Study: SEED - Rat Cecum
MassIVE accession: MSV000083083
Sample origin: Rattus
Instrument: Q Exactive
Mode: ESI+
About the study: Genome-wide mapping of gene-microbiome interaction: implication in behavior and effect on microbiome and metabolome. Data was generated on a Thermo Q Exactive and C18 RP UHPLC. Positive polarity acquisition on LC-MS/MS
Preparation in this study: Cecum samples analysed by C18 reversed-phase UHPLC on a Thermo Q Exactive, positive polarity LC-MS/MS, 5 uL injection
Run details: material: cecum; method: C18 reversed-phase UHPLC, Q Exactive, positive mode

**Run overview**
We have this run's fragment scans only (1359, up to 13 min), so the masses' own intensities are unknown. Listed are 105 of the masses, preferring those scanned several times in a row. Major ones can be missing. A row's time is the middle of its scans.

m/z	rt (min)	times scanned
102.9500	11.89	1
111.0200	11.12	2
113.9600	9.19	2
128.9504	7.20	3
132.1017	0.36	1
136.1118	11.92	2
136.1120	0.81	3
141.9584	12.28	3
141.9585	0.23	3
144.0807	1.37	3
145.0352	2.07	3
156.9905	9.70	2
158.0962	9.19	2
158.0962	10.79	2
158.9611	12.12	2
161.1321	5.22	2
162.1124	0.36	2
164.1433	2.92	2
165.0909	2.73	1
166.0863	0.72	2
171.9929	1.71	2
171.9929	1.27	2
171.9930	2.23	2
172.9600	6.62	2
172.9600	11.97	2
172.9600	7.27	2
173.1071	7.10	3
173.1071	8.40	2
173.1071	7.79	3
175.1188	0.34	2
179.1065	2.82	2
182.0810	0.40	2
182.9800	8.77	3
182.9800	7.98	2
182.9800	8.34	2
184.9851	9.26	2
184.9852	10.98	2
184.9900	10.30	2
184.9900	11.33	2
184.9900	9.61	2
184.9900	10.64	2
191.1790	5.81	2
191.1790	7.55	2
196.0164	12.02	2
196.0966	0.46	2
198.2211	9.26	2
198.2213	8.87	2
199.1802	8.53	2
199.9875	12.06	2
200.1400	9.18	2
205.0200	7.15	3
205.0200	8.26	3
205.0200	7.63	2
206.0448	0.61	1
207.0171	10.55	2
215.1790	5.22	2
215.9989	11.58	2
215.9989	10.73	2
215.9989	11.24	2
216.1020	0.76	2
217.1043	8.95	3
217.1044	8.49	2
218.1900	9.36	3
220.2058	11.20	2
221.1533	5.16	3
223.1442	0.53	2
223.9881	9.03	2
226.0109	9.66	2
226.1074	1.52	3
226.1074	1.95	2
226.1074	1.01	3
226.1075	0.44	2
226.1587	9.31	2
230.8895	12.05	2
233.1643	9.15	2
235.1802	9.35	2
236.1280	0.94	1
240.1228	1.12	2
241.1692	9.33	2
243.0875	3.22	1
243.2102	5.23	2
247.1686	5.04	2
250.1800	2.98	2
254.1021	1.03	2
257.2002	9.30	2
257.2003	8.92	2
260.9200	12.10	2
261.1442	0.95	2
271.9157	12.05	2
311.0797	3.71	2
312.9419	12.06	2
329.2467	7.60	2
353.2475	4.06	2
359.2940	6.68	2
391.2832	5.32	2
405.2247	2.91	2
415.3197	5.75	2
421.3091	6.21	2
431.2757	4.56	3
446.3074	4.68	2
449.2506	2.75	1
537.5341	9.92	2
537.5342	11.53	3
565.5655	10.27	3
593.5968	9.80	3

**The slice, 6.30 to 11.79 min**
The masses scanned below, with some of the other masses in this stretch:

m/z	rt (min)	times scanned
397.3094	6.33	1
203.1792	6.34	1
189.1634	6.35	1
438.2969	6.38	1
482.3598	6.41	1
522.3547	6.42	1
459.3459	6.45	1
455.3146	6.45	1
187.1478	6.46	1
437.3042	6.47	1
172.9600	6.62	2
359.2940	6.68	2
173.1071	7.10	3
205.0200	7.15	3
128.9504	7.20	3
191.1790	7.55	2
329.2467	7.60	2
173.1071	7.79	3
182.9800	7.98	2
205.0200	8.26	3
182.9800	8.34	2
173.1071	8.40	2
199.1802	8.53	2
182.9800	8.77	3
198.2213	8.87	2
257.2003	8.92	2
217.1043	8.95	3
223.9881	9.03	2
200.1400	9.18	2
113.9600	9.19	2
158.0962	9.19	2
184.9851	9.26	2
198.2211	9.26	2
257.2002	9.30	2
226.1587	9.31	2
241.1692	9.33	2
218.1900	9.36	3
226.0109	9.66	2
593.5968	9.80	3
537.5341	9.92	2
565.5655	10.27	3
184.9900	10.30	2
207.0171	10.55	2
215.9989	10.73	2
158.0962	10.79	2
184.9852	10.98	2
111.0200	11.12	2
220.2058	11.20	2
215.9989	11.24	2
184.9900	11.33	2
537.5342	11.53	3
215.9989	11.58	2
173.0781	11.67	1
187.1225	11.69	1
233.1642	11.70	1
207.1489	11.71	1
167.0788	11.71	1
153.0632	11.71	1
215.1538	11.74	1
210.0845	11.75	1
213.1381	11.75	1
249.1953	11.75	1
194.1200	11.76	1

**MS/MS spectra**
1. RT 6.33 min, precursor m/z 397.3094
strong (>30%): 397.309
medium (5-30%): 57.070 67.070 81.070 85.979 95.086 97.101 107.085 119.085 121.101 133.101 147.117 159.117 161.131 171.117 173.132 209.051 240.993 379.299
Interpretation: The ion is C27H41O2+.
Structure candidates, most likely first:
  9% 25-hydroxy-24-oxocalciol, C=C1CCC(O)CC1=CC=C1CCCC2(C)C1CCC2C(C)CCC(=O)C(C)(C)O as [M+H-H2O]+
  5% alpha-Micropteroxanthin B, CC(C=CC=C(C)C=CC1C(C)=CC(O)CC1(C)C)=CC=CC=C(C)CCCO as [M+H]+
  86% none of these
Peak assignments:
  397.309: C27H41O2+ precursor
  379.299: C27H39O+ (H2O lost)
  173.132: C13H17+
  171.117: C13H15+
  161.131: C12H17+
  159.117: C12H15+
  147.117: C11H15+
  133.101: C10H13+
  121.101: C9H13+
  119.085: C9H11+
  107.085: C8H11+
  97.101: C7H13+
  95.086: C7H11+
  81.070: C6H9+
  57.070: C4H9+

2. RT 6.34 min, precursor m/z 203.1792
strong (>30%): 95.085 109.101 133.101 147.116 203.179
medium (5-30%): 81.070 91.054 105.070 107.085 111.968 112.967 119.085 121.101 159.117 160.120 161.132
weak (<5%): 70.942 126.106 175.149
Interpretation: The ion is C15H23+.
Peak assignments:
  203.179: C15H23+ precursor
  161.132: C12H17+ (C3H6 lost)
  159.117: C12H15+ (C3H8 lost)
  147.116: C11H15+ (C4H8 lost)
  133.101: C10H13+ (C5H10 lost)
  121.101: C9H13+ (C6H10 lost)
  119.085: C9H11+ (C6H12 lost)
  109.101: C8H13+ (C7H10 lost)
  107.085: C8H11+ (C7H12 lost)
  105.070: C8H9+ (C7H14 lost)
  95.085: C7H11+
  91.054: C7H7+
  81.070: C6H9+

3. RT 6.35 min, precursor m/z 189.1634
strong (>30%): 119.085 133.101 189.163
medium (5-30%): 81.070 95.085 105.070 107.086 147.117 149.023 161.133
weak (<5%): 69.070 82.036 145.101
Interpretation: The ion is C14H21+.
Structure candidates for C14H22O [M+H-H2O]+, most likely first:
  5% C=C(C)C1CCC2(C)CCC(O)C=C2C1
  3% CC1=CC2(C=CC(C)O2)C(C(C)C)CC1
  3% 7,7-dimethyl-6-methylidenetricyclo[6.2.1.01,5]undecan-3-ol, C=C1C2CC(O)CC23CCC(C3)C1(C)C
  89% none of these
Peak assignments:
  189.163: C14H21+ precursor
  161.133: C12H17+ (C2H4 lost)
  147.117: C11H15+ (C3H6 lost)
  145.101: C11H13+ (C3H8 lost)
  133.101: C10H13+ (C4H8 lost)
  119.085: C9H11+ (C5H10 lost)
  107.086: C8H11+ (C6H10 lost)
  105.070: C8H9+ (C6H12 lost)
  95.085: C7H11+ (C7H10 lost)
  81.070: C6H9+
  69.070: C5H9+

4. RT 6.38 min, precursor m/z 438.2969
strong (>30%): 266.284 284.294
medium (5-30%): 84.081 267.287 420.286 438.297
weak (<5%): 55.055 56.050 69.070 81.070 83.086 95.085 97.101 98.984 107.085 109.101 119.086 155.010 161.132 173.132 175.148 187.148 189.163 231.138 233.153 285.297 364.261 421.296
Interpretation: Tentative: LPE O-16:1 (C21H44NO6P, [M+H]+).
Peak assignments:
  438.297: C21H45NO6P+ precursor
  420.286: C21H43NO5P+ (H2O lost)
  364.261: C18H39NO4P+ (C3H6O2 lost)
  284.294: C18H38NO+
  266.284: C18H36N+
  155.010: C3H8O5P+
  98.984: H4O4P+
  97.101: C7H13+
  95.085: C7H11+
  84.081: C5H10N+
  83.086: C6H11+
  81.070: C6H9+

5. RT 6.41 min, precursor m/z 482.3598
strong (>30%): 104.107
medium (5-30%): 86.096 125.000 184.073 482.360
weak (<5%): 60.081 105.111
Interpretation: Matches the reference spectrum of LPC O-16:0: C24H52NO6P, ion [M+H]+. Branching and the place of the chain on the backbone are not determined.
Peak assignments:
  482.360: C24H53NO6P+ precursor
  184.073: C5H15NO4P+
  125.000: C2H6O4P+
  104.107: C5H14NO+
  86.096: C5H12N+
  60.081: C3H10N+

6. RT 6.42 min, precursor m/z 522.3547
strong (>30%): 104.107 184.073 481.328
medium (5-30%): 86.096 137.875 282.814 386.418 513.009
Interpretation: The ion is C26H53NO7P+.
Peak assignments:
  481.328: C24H50O7P+ (C2H3N lost)
  184.073: C5H15NO4P+
  104.107: C5H14NO+
  86.096: C5H12N+

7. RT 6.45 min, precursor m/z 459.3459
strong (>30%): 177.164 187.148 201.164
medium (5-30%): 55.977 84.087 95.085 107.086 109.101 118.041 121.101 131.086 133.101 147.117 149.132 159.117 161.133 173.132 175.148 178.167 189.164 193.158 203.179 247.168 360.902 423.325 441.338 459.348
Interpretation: The ion is C29H47O4+. Class: Prenol lipids.
Peak assignments:
  459.348: C29H47O4+ precursor
  441.338: C29H45O3+ (H2O lost)
  423.325: C29H43O2+ (2 H2O lost)
  247.168: C16H23O2+
  203.179: C15H23+
  201.164: C15H21+
  193.158: C13H21O+
  189.164: C14H21+
  187.148: C14H19+
  177.164: C13H21+
  175.148: C13H19+
  173.132: C13H17+
  161.133: C12H17+
  159.117: C12H15+
  149.132: C11H17+
  147.117: C11H15+
  133.101: C10H13+
  131.086: C10H11+
  121.101: C9H13+
  109.101: C8H13+
  107.086: C8H11+
  95.085: C7H11+

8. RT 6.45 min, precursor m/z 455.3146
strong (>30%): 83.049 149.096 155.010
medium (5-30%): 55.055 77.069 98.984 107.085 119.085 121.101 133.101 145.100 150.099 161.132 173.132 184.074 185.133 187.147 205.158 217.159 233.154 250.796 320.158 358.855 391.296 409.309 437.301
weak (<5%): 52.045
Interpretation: The ion is C29H43O4+.
Structure candidates for C29H42O4 [M+H]+, most likely first:
  19% CC1(C)CCC2(C(=O)O)CCC3C(=CC(=O)C4C3(C)CCC3C(C)(C)C(=O)CCC34C)C2C1
  5% CC1C(=O)CCC2(C)C3=CC(=O)C4C5CC(C)(C)CCC5(C(=O)O)CCC4(C)C3(C)CCC12
  3% C=C1CCC2(C(=O)O)CCC3(C)C(=CCC4C5(C)CCC(O)C(C)(C=O)C5CCC43C)C2C1
  73% none of these
Peak assignments:
  409.309: C28H41O2+ (CH2O2 lost)
  233.154: C15H21O2+
  217.159: C15H21O+
  205.158: C14H21O+
  187.147: C14H19+
  185.133: C14H17+
  173.132: C13H17+
  161.132: C12H17+
  149.096: C10H13O+
  145.100: C11H13+
  133.101: C10H13+
  121.101: C9H13+
  119.085: C9H11+
  107.085: C8H11+
  83.049: C5H7O+
  55.055: C4H7+

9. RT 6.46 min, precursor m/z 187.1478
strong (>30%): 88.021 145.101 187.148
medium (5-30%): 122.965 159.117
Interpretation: The ion is C14H19+.
Peak assignments:
  187.148: C14H19+ precursor
  159.117: C12H15+ (C2H4 lost)
  145.101: C11H13+ (C3H6 lost)

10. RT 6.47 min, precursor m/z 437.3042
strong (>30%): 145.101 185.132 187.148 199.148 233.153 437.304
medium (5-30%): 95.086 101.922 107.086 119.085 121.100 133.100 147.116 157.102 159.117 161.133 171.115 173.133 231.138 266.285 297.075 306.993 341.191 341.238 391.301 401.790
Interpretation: The ion is C29H41O3+.
Peak assignments:
  437.304: C29H41O3+ precursor
  233.153: C15H21O2+
  231.138: C15H19O2+
  199.148: C15H19+
  187.148: C14H19+
  185.132: C14H17+
  173.133: C13H17+
  161.133: C12H17+
  159.117: C12H15+
  157.102: C12H13+
  147.116: C11H15+
  145.101: C11H13+
  133.100: C10H13+
  121.100: C9H13+
  119.085: C9H11+
  107.086: C8H11+
  95.086: C7H11+

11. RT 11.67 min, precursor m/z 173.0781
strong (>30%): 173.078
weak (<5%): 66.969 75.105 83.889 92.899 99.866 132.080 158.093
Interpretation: Reads as inorganic or metal-containing ion. A better scan would help confirm this.

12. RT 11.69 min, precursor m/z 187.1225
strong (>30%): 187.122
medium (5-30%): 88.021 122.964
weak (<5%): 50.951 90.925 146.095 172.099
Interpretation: Best ion formula, uncertain: C12H15N2+. Another ion of the same compound would help confirm this.

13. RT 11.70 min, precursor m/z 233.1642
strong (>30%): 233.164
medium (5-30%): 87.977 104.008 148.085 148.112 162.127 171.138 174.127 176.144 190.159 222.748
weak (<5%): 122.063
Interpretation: The ion is C14H21N2O+. A better scan would help confirm this.

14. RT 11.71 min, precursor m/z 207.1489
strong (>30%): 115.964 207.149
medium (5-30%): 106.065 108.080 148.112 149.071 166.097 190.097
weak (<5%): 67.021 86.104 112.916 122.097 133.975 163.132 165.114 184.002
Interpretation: Best ion formula, uncertain: C12H19N2O+. A better scan would help confirm this.

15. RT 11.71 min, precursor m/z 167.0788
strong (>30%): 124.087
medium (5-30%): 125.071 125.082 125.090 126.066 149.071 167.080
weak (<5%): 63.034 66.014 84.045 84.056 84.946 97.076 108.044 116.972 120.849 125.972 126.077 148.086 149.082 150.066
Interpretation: By mass alone: 126.066 C5H8N3O+, 125.082 C5H9N4+, 125.071 C6H9N2O+.

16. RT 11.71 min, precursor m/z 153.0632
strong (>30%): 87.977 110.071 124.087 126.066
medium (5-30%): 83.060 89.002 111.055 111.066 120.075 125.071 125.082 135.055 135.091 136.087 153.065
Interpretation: By mass alone: 111.066 C4H7N4+, 111.055 C5H7N2O+, 83.060 C4H7N2+.

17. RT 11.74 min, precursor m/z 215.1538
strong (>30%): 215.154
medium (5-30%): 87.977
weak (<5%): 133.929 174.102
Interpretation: Best ion formula, uncertain: C14H19N2+.

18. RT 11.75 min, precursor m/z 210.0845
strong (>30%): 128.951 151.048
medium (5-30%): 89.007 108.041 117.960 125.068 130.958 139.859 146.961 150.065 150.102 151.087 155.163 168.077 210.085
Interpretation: Best ion formula, uncertain: C7H13N3NaO3+.

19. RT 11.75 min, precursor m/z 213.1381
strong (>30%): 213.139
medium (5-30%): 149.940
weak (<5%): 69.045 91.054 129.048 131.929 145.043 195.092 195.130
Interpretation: Best ion formula, uncertain: C14H17N2+. Another ion of the same compound would help confirm this.

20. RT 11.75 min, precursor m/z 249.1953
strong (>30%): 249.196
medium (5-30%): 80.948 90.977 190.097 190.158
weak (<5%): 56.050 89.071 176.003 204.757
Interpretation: Best ion formula, uncertain: C15H25N2O+. A better scan would help confirm this.

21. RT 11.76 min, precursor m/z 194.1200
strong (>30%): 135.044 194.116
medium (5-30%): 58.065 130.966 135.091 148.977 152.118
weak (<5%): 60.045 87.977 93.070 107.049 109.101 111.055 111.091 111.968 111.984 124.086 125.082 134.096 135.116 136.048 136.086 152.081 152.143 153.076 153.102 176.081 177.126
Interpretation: By mass alone: 58.065 C3H8N+.

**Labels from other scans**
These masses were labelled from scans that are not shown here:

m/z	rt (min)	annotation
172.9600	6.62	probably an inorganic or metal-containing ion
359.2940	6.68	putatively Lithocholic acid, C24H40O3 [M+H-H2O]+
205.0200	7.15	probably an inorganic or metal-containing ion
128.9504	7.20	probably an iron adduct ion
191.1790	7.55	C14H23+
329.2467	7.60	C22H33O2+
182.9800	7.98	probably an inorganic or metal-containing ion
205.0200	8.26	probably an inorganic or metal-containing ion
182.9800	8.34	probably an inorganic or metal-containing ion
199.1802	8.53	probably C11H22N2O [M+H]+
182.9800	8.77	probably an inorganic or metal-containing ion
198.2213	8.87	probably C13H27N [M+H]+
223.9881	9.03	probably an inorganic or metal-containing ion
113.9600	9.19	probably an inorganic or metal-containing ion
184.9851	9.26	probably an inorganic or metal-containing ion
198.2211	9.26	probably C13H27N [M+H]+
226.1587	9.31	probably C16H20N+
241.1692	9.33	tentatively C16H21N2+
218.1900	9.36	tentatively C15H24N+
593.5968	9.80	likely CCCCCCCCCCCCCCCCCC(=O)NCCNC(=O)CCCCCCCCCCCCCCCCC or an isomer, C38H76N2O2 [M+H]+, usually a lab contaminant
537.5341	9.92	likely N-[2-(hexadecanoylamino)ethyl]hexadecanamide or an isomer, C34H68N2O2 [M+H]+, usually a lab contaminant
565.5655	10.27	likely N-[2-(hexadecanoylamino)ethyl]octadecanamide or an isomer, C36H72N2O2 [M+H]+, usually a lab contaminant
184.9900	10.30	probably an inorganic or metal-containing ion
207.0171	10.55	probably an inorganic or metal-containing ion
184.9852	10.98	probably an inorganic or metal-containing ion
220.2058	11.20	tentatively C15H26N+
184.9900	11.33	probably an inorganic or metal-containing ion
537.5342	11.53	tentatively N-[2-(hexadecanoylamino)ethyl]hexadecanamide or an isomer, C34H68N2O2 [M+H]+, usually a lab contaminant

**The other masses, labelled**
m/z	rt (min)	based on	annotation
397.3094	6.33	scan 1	C27H41O2+
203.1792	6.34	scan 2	C15H23+
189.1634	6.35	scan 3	C14H21+
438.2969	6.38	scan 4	tentatively LPE O-16:1 or an isomer, C21H44NO6P [M+H]+
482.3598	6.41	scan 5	putatively LPC O-16:0, C24H52NO6P [M+H]+
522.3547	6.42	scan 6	C26H53NO7P+
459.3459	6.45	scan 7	C29H47O4+
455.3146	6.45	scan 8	C29H43O4+
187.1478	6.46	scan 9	C14H19+
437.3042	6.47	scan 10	C29H41O3+
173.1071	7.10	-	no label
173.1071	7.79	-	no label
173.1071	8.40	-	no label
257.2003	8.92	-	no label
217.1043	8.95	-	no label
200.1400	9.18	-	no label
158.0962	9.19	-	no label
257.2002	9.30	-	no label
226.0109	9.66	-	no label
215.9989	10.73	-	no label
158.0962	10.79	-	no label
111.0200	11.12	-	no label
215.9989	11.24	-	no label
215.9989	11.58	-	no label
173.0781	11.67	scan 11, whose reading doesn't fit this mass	no label
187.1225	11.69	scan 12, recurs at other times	tentatively C12H15N2+ (perhaps background, or a peak's tail)
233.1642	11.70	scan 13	probably C14H21N2O+
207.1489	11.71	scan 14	tentatively C12H19N2O+
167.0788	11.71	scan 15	no label
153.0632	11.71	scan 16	no label
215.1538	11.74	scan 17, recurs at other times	tentatively C14H19N2+ (perhaps background, or a peak's tail)
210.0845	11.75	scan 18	tentatively C7H13N3NaO3+
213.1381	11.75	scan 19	tentatively C14H17N2+
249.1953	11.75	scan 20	tentatively C15H25N2O+
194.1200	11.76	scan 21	no label